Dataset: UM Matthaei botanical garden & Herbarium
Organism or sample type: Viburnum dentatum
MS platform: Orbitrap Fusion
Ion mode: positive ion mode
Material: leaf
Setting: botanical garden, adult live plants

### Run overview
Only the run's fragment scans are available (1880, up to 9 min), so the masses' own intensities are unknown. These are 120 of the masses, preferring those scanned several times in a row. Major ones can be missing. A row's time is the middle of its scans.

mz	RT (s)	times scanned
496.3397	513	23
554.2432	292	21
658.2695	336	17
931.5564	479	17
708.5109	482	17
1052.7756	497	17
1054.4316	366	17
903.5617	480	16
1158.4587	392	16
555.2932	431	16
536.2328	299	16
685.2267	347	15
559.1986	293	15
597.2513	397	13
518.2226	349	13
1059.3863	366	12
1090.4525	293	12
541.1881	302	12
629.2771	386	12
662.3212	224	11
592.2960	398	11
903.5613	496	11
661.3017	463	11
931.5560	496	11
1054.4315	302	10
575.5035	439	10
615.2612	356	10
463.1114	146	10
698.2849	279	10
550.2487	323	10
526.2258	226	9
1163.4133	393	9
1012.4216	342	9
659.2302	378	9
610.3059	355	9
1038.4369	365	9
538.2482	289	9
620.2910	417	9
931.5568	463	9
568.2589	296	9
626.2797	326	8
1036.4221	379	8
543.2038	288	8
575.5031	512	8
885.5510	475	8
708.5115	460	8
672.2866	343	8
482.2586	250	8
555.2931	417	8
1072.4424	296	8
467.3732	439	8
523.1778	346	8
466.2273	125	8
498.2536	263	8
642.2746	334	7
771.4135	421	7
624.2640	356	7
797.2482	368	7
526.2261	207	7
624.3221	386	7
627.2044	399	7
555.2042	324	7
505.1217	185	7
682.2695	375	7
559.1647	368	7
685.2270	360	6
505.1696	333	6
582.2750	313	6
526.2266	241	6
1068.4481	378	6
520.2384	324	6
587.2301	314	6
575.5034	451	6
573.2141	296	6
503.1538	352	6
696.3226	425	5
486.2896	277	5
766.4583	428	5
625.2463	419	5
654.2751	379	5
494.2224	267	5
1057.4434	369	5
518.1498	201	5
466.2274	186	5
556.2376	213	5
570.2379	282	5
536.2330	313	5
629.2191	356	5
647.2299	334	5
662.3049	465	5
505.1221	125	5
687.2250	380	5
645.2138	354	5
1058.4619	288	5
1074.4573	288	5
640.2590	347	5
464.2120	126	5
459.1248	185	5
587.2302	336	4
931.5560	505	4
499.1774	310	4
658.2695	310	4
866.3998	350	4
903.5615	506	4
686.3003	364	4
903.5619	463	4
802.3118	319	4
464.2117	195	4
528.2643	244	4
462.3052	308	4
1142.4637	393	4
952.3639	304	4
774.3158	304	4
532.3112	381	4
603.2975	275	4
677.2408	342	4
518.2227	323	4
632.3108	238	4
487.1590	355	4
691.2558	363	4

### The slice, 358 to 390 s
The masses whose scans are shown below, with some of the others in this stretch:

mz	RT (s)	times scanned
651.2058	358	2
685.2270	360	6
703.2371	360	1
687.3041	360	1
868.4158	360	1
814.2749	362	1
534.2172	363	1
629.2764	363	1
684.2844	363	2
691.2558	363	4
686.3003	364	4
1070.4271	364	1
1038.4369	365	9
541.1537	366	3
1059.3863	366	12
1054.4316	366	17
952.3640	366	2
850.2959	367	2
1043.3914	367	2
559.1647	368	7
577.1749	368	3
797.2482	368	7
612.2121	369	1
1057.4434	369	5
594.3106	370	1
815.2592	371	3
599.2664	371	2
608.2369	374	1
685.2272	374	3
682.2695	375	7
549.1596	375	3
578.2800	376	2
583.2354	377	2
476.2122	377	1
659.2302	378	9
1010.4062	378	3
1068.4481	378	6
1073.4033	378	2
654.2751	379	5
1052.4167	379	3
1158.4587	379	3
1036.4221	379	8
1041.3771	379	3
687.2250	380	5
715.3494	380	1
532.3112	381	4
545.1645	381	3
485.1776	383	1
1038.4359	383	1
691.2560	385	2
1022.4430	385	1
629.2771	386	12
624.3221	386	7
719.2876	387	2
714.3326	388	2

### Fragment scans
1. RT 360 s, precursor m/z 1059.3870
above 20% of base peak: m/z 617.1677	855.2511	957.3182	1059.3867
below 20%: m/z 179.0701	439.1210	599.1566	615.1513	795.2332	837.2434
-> Peaks explained: 855.2511 C36H48NaO22+, 837.2434 C36H46NaO21+, 795.2332 C34H44NaO20+, 617.1677 C24H34NaO17+, 439.1210 C18H24NaO11+. Tentative composition C46H68NaO26+.

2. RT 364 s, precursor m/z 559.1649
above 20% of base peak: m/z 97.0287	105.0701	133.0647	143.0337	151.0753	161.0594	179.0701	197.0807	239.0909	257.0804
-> Peaks explained: 197.0807 C10H13O4+, 97.0287 C5H5O2+. Ion formula C24H31O15+; adduct and structure open.

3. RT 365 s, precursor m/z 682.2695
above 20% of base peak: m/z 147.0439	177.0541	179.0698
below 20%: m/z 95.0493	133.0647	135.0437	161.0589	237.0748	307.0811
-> Peaks explained: 307.0811 C15H15O7+, 177.0541 C10H9O3+, 147.0439 C9H7O2+, 135.0437 C8H7O2+. C32H44NO15+; most likely C32H40O15 as [M+NH4]+. No structure assigned. Likely class: Prenol lipids.

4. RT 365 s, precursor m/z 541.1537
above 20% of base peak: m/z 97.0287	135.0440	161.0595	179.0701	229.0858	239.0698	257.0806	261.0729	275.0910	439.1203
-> Ion formula C24H29O14+; adduct and structure open.

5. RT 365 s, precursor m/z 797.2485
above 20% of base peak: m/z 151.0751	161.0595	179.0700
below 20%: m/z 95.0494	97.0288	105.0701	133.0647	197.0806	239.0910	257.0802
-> Assigned ions: 239.0910 C12H15O5+, 197.0806 C10H13O4+, 151.0751 C9H11O2+, 133.0647 C9H9O+, 105.0701 C8H9+, 95.0494 C6H7O+. Ion formula C36H45O20+; adduct and structure open.

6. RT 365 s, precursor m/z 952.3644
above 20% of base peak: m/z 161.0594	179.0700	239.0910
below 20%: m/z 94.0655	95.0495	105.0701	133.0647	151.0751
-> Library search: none. Formula: undetermined. Low-mass fragments fit 105.0701 C8H9+, 94.0655 C6H8N+.

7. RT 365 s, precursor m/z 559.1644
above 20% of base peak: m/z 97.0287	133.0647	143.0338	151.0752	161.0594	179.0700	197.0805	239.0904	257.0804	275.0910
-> Fragments: 257.0804 C15H13O4+, 197.0805 C10H13O4+, 151.0752 C9H11O2+, 97.0287 C5H5O2+. Ion formula C24H31O15+; adduct and structure open.

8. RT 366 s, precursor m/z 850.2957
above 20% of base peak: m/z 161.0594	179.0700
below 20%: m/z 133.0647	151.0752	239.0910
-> Assigned ions: 239.0910 C12H15O5+, 151.0752 C9H11O2+. Tentative composition C36H52NO22+.

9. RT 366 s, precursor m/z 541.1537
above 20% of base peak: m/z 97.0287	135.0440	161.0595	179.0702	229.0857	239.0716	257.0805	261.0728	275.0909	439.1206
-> Assigned product ions: 275.0909 C15H15O5+, 257.0805 C15H13O4+. Ion formula C24H29O14+; adduct and structure open.

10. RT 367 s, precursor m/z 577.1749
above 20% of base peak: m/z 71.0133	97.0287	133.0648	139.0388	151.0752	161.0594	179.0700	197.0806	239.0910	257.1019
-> Assigned product ions: 239.0910 C12H15O5+, 197.0806 C10H13O4+, 151.0752 C9H11O2+. Ion formula C24H33O16+; adduct and structure open. Likely class: Prenol lipids.

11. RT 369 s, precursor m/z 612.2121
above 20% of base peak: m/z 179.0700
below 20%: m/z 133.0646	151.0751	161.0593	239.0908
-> Fragment formulas: 239.0908 C12H15O5+, 151.0751 C9H11O2+, 133.0646 C9H9O+. Ion formula C24H38NO17+; adduct and structure open. Likely class: Prenol lipids.

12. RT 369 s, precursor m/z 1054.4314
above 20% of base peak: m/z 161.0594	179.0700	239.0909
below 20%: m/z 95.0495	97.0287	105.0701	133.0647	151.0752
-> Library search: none. Formula: undetermined. Low-mass fragments fit 105.0701 C8H9+, 95.0495 C6H7O+.

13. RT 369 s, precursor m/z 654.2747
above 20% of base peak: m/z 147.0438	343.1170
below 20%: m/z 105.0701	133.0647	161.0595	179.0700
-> Assigned ions: 343.1170 C19H19O6+, 147.0438 C9H7O2+, 133.0647 C9H9O+, 105.0701 C8H9+. Ion formula C31H44NO14+; adduct and structure open.

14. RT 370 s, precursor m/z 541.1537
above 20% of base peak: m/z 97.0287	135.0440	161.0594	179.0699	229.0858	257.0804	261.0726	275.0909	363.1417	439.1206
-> Assigned product ions: 275.0909 C15H15O5+, 257.0804 C15H13O4+. Ion formula C24H29O14+; adduct and structure open.

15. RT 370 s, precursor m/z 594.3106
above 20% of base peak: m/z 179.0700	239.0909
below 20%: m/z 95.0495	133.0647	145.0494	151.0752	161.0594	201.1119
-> Assigned ions: 239.0909 C12H15O5+, 151.0752 C9H11O2+. C27H48NO13+; most likely C27H44O13 as [M+NH4]+. No structure assigned. Likely class: Prenol lipids.

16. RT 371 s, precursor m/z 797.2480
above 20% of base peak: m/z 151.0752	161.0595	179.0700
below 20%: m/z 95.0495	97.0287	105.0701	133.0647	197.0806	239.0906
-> Assigned product ions: 197.0806 C10H13O4+, 151.0752 C9H11O2+, 133.0647 C9H9O+, 105.0701 C8H9+, 97.0287 C5H5O2+, 95.0495 C6H7O+. Ion formula C36H45O20+; adduct and structure open.

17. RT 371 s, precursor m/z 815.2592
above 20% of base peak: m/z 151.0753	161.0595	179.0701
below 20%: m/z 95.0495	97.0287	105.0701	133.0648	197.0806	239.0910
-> Fragment formulas: 239.0910 C12H15O5+, 197.0806 C10H13O4+, 151.0753 C9H11O2+, 133.0648 C9H9O+, 105.0701 C8H9+, 97.0287 C5H5O2+. Tentative composition C36H47O21+.

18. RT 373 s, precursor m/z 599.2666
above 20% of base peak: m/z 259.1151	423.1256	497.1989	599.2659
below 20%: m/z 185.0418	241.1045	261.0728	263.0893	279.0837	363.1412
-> Comes out with scan 15, and together they fit one molecule, C27H44O13, as [M+NH4]+ there and [M+Na]+ here. So this ion is probably C27H44NaO13+.

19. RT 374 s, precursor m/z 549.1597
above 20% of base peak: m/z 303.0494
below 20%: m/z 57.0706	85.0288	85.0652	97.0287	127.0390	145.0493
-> Fragments: 303.0494 C15H11O7+, 145.0493 C6H9O4+, 127.0390 C6H7O3+, 97.0287 C5H5O2+, 85.0652 C5H9O+, 85.0288 C4H5O2+. C26H29O13+; most likely C26H28O13 as [M+H]+. No structure assigned. Likely class: Flavonoids.

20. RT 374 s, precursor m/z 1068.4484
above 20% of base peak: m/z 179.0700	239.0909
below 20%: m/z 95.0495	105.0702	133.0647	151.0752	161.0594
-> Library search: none. Formula: undetermined. Low-mass fragments fit 105.0702 C8H9+, 95.0495 C6H7O+.

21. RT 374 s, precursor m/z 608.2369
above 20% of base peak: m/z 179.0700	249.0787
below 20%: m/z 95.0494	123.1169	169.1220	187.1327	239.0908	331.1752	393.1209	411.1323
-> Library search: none. Formula: undetermined. Low-mass fragments fit 123.1169 C9H15+, 95.0494 C6H7O+.

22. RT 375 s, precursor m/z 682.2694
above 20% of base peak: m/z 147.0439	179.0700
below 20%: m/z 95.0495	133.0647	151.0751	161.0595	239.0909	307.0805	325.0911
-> C32H44NO15+; most likely C32H40O15 as [M+NH4]+. No structure assigned. Likely class: Prenol lipids.

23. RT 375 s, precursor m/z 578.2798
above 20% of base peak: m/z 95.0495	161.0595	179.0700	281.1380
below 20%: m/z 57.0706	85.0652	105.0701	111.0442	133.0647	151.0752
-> Assigned product ions: 281.1380 C15H21O5+, 95.0495 C6H7O+, 85.0652 C5H9O+. C26H44NO13+; most likely C26H40O13 as [M+NH4]+. No structure assigned. Likely class: Prenol lipids.

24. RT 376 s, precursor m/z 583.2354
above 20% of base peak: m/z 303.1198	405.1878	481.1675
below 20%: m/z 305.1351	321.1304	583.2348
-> Appears at about the same time as scan 23, and together they fit one molecule, C26H40O13, as [M+NH4]+ there and [M+Na]+ here. That would make the ion C26H40NaO13+.
Ranked candidates for C26H40O13 [M+Na]+: CC(C)CC(=O)OCC1(O)C(O)CC2C(COC3OC(CO)C(O)C(=O)C3O)=COC(OC(=O)CC(C)C)C21 (in silico) (10%); something else (90%)

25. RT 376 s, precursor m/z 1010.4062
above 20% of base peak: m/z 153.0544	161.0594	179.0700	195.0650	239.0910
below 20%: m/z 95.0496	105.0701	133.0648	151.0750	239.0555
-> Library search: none. Formula: undetermined. Low-mass fragments fit 153.0544 C8H9O3+, 105.0701 C8H9+, 95.0496 C6H7O+.

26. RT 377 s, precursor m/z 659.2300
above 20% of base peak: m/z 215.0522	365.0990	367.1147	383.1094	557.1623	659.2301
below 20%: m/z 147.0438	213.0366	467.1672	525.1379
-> Fragment formulas: 557.1623 C26H30NaO12+, 365.0990 C19H18NaO6+. C31H40NaO14+; most likely C31H40O14 as [M+Na]+. No structure assigned.

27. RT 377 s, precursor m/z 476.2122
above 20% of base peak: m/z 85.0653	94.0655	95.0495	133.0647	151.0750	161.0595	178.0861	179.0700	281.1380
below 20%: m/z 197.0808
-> Fragment formulas: 281.1380 C15H21O5+, 178.0861 C10H12NO2+, 151.0750 C9H11O2+, 95.0495 C6H7O+, 94.0655 C6H8N+, 85.0653 C5H9O+. Tentative composition C21H34NO11+.

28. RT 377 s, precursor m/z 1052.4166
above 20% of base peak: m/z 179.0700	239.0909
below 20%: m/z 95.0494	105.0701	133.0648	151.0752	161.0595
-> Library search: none. Formula: undetermined. Low-mass fragments fit 105.0701 C8H9+, 95.0494 C6H7O+.

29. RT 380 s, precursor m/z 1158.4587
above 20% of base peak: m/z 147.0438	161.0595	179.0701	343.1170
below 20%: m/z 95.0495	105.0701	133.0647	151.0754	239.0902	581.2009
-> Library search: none. Formula: undetermined. Low-mass fragments fit 105.0701 C8H9+, 95.0495 C6H7O+.

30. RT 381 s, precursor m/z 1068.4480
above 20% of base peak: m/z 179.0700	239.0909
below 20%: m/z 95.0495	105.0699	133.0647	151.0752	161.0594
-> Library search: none. Formula: undetermined. Low-mass fragments fit 105.0699 C8H9+, 95.0495 C6H7O+.

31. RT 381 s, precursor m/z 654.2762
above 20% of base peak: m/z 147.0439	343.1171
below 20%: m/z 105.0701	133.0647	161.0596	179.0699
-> Elutes with scan 26, and together they fit one molecule, C31H40O14, as [M+Na]+ there and [M+NH4]+ here. So this ion is probably C31H44NO14+.

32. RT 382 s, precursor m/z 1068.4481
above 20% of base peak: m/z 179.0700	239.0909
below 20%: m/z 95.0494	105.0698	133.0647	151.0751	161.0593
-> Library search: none. Formula: undetermined. Low-mass fragments fit 105.0698 C8H9+, 95.0494 C6H7O+.

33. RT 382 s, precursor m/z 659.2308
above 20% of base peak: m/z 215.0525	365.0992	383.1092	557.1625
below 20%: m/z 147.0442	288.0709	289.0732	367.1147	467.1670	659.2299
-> Assigned product ions: 557.1625 C26H30NaO12+, 383.1092 C19H20NaO7+, 365.0992 C19H18NaO6+, 215.0525 C7H12NaO6+. C31H40NaO14+; most likely C31H40O14 as [M+Na]+. No structure assigned.

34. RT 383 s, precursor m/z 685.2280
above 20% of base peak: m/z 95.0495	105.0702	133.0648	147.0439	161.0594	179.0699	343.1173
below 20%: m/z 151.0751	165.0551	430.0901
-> Assigned ions: 343.1173 C19H19O6+, 147.0439 C9H7O2+, 133.0648 C9H9O+, 105.0702 C8H9+. Tentative composition C38H37O12+.

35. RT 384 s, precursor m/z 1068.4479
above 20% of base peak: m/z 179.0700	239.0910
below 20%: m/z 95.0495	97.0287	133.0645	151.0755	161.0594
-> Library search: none. Formula: undetermined. Low-mass fragments fit 97.0287 C5H5O2+, 95.0495 C6H7O+.

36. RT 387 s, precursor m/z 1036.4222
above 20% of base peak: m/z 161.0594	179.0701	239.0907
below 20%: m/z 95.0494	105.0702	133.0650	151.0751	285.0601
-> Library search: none. Formula: undetermined. Low-mass fragments fit 105.0702 C8H9+, 95.0494 C6H7O+.

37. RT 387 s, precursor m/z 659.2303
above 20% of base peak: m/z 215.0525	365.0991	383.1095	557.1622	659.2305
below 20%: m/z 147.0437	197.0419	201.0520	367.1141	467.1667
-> Assigned ions: 557.1622 C26H30NaO12+, 383.1095 C19H20NaO7+, 365.0991 C19H18NaO6+. C31H40NaO14+; most likely C31H40O14 as [M+Na]+. No structure assigned.

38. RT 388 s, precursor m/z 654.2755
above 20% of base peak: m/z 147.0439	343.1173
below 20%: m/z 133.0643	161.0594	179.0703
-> Comes out with scan 26, and the two masses fit one molecule, C31H40O14, as [M+Na]+ there and [M+NH4]+ here. The ion is then C31H44NO14+.

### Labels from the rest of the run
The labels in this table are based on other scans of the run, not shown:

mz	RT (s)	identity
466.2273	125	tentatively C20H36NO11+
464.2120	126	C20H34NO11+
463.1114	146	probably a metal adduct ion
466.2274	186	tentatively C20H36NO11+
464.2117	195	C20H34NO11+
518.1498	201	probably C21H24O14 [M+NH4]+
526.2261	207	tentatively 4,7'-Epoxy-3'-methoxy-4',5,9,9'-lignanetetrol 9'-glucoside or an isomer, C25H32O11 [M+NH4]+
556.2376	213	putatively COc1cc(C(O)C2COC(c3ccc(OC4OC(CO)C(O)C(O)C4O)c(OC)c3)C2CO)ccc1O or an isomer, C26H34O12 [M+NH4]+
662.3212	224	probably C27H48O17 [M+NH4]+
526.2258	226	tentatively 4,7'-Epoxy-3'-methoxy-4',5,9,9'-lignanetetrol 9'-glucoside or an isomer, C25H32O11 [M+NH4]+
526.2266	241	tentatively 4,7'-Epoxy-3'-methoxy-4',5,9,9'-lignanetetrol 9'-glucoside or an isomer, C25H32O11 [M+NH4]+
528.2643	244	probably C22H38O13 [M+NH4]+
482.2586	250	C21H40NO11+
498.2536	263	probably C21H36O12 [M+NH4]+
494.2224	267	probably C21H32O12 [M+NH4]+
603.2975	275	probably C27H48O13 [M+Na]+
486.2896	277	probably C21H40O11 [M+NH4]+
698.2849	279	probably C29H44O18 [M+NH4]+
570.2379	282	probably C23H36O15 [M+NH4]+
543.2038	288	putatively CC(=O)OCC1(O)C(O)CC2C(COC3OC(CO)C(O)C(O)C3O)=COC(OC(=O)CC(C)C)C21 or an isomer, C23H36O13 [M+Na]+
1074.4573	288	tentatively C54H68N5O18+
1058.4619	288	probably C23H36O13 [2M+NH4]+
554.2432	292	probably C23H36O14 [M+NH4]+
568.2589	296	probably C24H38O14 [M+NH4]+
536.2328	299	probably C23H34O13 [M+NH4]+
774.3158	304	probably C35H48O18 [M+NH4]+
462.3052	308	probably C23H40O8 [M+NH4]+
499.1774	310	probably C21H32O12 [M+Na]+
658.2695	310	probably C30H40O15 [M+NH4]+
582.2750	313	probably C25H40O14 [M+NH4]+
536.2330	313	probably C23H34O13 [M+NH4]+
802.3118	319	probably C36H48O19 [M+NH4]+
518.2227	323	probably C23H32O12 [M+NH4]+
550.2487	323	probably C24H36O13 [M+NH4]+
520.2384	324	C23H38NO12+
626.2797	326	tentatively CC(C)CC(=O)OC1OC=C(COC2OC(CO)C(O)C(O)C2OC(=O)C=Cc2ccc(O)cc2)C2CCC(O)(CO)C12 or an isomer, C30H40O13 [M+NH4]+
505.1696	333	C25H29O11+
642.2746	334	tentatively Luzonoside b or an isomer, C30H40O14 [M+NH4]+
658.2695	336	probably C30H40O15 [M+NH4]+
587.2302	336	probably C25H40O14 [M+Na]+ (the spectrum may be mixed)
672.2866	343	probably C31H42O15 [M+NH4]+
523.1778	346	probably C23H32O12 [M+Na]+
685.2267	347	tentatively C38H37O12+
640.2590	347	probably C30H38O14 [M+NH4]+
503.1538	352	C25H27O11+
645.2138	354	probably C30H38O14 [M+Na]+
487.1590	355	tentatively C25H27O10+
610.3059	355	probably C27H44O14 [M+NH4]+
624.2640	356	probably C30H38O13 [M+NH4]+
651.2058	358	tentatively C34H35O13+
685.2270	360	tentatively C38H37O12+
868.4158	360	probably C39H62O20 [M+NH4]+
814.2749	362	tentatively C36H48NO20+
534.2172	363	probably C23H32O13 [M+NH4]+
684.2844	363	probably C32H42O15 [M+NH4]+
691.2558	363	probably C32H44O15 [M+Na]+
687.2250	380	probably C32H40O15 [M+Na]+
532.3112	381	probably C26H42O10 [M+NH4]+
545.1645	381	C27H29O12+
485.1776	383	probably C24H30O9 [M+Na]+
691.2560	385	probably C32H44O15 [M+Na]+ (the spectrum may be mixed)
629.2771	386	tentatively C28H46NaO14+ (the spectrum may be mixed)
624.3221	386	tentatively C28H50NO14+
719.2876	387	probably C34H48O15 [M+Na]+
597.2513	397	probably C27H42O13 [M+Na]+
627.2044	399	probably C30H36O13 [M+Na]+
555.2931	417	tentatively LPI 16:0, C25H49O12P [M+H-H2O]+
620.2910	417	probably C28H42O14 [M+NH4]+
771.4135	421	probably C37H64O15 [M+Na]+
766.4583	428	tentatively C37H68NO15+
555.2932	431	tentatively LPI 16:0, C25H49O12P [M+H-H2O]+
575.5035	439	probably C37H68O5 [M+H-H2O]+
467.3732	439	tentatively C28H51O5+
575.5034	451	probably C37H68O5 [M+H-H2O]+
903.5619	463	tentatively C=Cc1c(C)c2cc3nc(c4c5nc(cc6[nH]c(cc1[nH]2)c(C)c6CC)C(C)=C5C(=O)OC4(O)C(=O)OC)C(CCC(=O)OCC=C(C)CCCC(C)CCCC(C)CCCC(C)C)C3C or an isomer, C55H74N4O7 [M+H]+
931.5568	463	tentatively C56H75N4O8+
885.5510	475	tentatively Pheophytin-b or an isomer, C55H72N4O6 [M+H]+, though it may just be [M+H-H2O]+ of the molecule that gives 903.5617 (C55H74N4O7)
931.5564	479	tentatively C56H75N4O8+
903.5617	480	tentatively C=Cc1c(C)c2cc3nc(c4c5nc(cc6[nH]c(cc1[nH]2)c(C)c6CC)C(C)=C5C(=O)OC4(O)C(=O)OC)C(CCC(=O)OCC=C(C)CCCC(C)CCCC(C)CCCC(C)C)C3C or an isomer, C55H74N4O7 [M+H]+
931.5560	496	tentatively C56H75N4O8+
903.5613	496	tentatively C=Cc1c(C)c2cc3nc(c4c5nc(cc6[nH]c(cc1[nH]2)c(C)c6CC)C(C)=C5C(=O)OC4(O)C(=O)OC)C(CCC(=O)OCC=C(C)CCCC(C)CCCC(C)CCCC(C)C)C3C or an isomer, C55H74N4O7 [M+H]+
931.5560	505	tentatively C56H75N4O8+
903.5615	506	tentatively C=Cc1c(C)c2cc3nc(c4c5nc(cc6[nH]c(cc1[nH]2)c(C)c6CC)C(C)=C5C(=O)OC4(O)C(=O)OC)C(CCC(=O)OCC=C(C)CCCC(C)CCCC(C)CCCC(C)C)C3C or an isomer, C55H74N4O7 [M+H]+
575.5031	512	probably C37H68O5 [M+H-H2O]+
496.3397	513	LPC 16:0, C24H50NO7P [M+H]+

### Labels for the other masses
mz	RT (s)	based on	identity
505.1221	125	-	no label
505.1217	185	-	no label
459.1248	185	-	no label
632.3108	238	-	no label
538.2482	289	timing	probably [M+NH4]+ of the molecule that gives 543.2038 (C23H36O13)
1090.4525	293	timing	probably [2M+NH4]+ of the molecule that gives 554.2432 (C23H36O14)
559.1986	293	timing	probably [M+Na]+ of the molecule that gives 554.2432 (C23H36O14)
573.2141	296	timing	probably [M+Na]+ of the molecule that gives 568.2589 (C24H38O14)
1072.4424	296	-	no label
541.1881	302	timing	probably [M+Na]+ of the molecule that gives 536.2328 (C23H34O13)
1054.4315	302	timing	probably [2M+NH4]+ of the molecule that gives 536.2328 (C23H34O13)
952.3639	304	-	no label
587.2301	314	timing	probably [M+Na]+ of the molecule that gives 582.2750 (C25H40O14)
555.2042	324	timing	probably [M+Na]+ of the molecule that gives 550.2487 (C24H36O13)
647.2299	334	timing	probably [M+Na]+ of the molecule that gives 642.2746 (tentatively Luzonoside b or an isomer)
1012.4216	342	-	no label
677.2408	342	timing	probably [M+Na]+ of the molecule that gives 672.2866 (C31H42O15)
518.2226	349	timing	probably [M+NH4]+ of the molecule that gives 523.1778 (C23H32O12)
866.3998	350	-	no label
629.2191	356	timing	probably [M+Na]+ of the molecule that gives 624.2640 (C30H38O13)
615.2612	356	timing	probably [M+Na]+ of the molecule that gives 610.3059 (C27H44O14)
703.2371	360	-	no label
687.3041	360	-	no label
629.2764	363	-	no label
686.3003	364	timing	probably [M+NH4]+ of the molecule that gives 691.2558 (C32H44O15)
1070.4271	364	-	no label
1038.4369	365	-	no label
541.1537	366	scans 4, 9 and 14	C24H29O14+
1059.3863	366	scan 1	tentatively C46H68NaO26+
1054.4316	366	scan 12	no label
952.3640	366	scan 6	no label
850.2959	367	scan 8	tentatively C36H52NO22+
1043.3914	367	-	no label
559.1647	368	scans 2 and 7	C24H31O15+
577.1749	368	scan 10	C24H33O16+
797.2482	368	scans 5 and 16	C36H45O20+
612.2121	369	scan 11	C24H38NO17+
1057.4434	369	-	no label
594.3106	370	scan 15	probably C27H44O13 [M+NH4]+
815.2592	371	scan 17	tentatively C36H47O21+
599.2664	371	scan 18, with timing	probably [M+Na]+ of the molecule that gives 594.3106 (C27H44O13)
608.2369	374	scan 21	no label
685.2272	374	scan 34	tentatively C38H37O12+
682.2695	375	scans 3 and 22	probably C32H40O15 [M+NH4]+
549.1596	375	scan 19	probably C26H28O13 [M+H]+
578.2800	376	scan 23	probably C26H40O13 [M+NH4]+
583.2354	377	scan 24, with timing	probably [M+Na]+ of the molecule that gives 578.2800 (C26H40O13)
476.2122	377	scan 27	tentatively C21H34NO11+
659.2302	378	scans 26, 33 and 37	probably C31H40O14 [M+Na]+
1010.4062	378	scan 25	no label
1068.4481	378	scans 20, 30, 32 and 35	no label
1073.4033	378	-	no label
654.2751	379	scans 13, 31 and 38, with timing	probably [M+NH4]+ of the molecule that gives 659.2302 (C31H40O14)
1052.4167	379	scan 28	no label
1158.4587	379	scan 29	no label
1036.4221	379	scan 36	no label
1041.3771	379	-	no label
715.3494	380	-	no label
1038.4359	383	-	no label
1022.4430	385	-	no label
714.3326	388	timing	probably [M+NH4]+ of the molecule that gives 719.2876 (C34H48O15)
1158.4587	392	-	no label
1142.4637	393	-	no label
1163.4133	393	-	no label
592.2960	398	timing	probably [M+NH4]+ of the molecule that gives 597.2513 (C27H42O13)
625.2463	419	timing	probably [M+Na]+ of the molecule that gives 620.2910 (C28H42O14)
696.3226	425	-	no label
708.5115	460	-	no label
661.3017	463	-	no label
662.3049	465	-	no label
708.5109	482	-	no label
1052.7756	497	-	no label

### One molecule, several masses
- At 288 s, 2 masses probably come from one molecule, putatively CC(=O)OCC1(O)C(O)CC2C(COC3OC(CO)C(O)C(O)C3O)=COC(OC(=O)CC(C)C)C21 or an isomer (C23H36O13): 543.2038 [M+Na]+ and 538.2482 [M+NH4]+.
- At 292 s, 3 masses probably come from one molecule, C23H36O14: 554.2432 [M+NH4]+, 559.1986 [M+Na]+ and 1090.4525 [2M+NH4]+.
- At 296 s, 2 masses probably come from one molecule, C24H38O14: 568.2589 [M+NH4]+ and 573.2141 [M+Na]+.
- At 299 s, 3 masses probably come from one molecule, C23H34O13: 536.2328 [M+NH4]+, 541.1881 [M+Na]+ and 1054.4315 [2M+NH4]+.
- At 313 s, 2 masses probably come from one molecule, C25H40O14: 582.2750 [M+NH4]+ and 587.2301 [M+Na]+.
- At 323 s, 2 masses probably come from one molecule, C24H36O13: 550.2487 [M+NH4]+ and 555.2042 [M+Na]+.
- At 334 s, 2 masses probably come from one molecule, tentatively Luzonoside b or an isomer (C30H40O14): 642.2746 [M+NH4]+ and 647.2299 [M+Na]+.
- At 343 s, 2 masses probably come from one molecule, C31H42O15: 672.2866 [M+NH4]+ and 677.2408 [M+Na]+.
- At 346 s, 2 masses probably come from one molecule, C23H32O12: 523.1778 [M+Na]+ and 518.2226 [M+NH4]+.
- At 355 s, 2 masses probably come from one molecule, C27H44O14: 610.3059 [M+NH4]+ and 615.2612 [M+Na]+.
- At 356 s, 2 masses probably come from one molecule, C30H38O13: 624.2640 [M+NH4]+ and 629.2191 [M+Na]+.
- At 363 s, 2 masses probably come from one molecule, C32H44O15: 691.2558 [M+Na]+ and 686.3003 [M+NH4]+.
- At 370 s, 2 masses probably come from one molecule, C27H44O13: 594.3106 [M+NH4]+ and 599.2664 [M+Na]+.
- At 376 s, 2 masses probably come from one molecule, C26H40O13: 578.2800 [M+NH4]+ and 583.2354 [M+Na]+.
- At 378 s, 2 masses probably come from one molecule, C31H40O14: 659.2302 [M+Na]+ and 654.2751 [M+NH4]+.
- At 387 s, 2 masses probably come from one molecule, C34H48O15: 719.2876 [M+Na]+ and 714.3326 [M+NH4]+.
- At 397 s, 2 masses probably come from one molecule, C27H42O13: 597.2513 [M+Na]+ and 592.2960 [M+NH4]+.
- At 417 s, 2 masses probably come from one molecule, C28H42O14: 620.2910 [M+NH4]+ and 625.2463 [M+Na]+.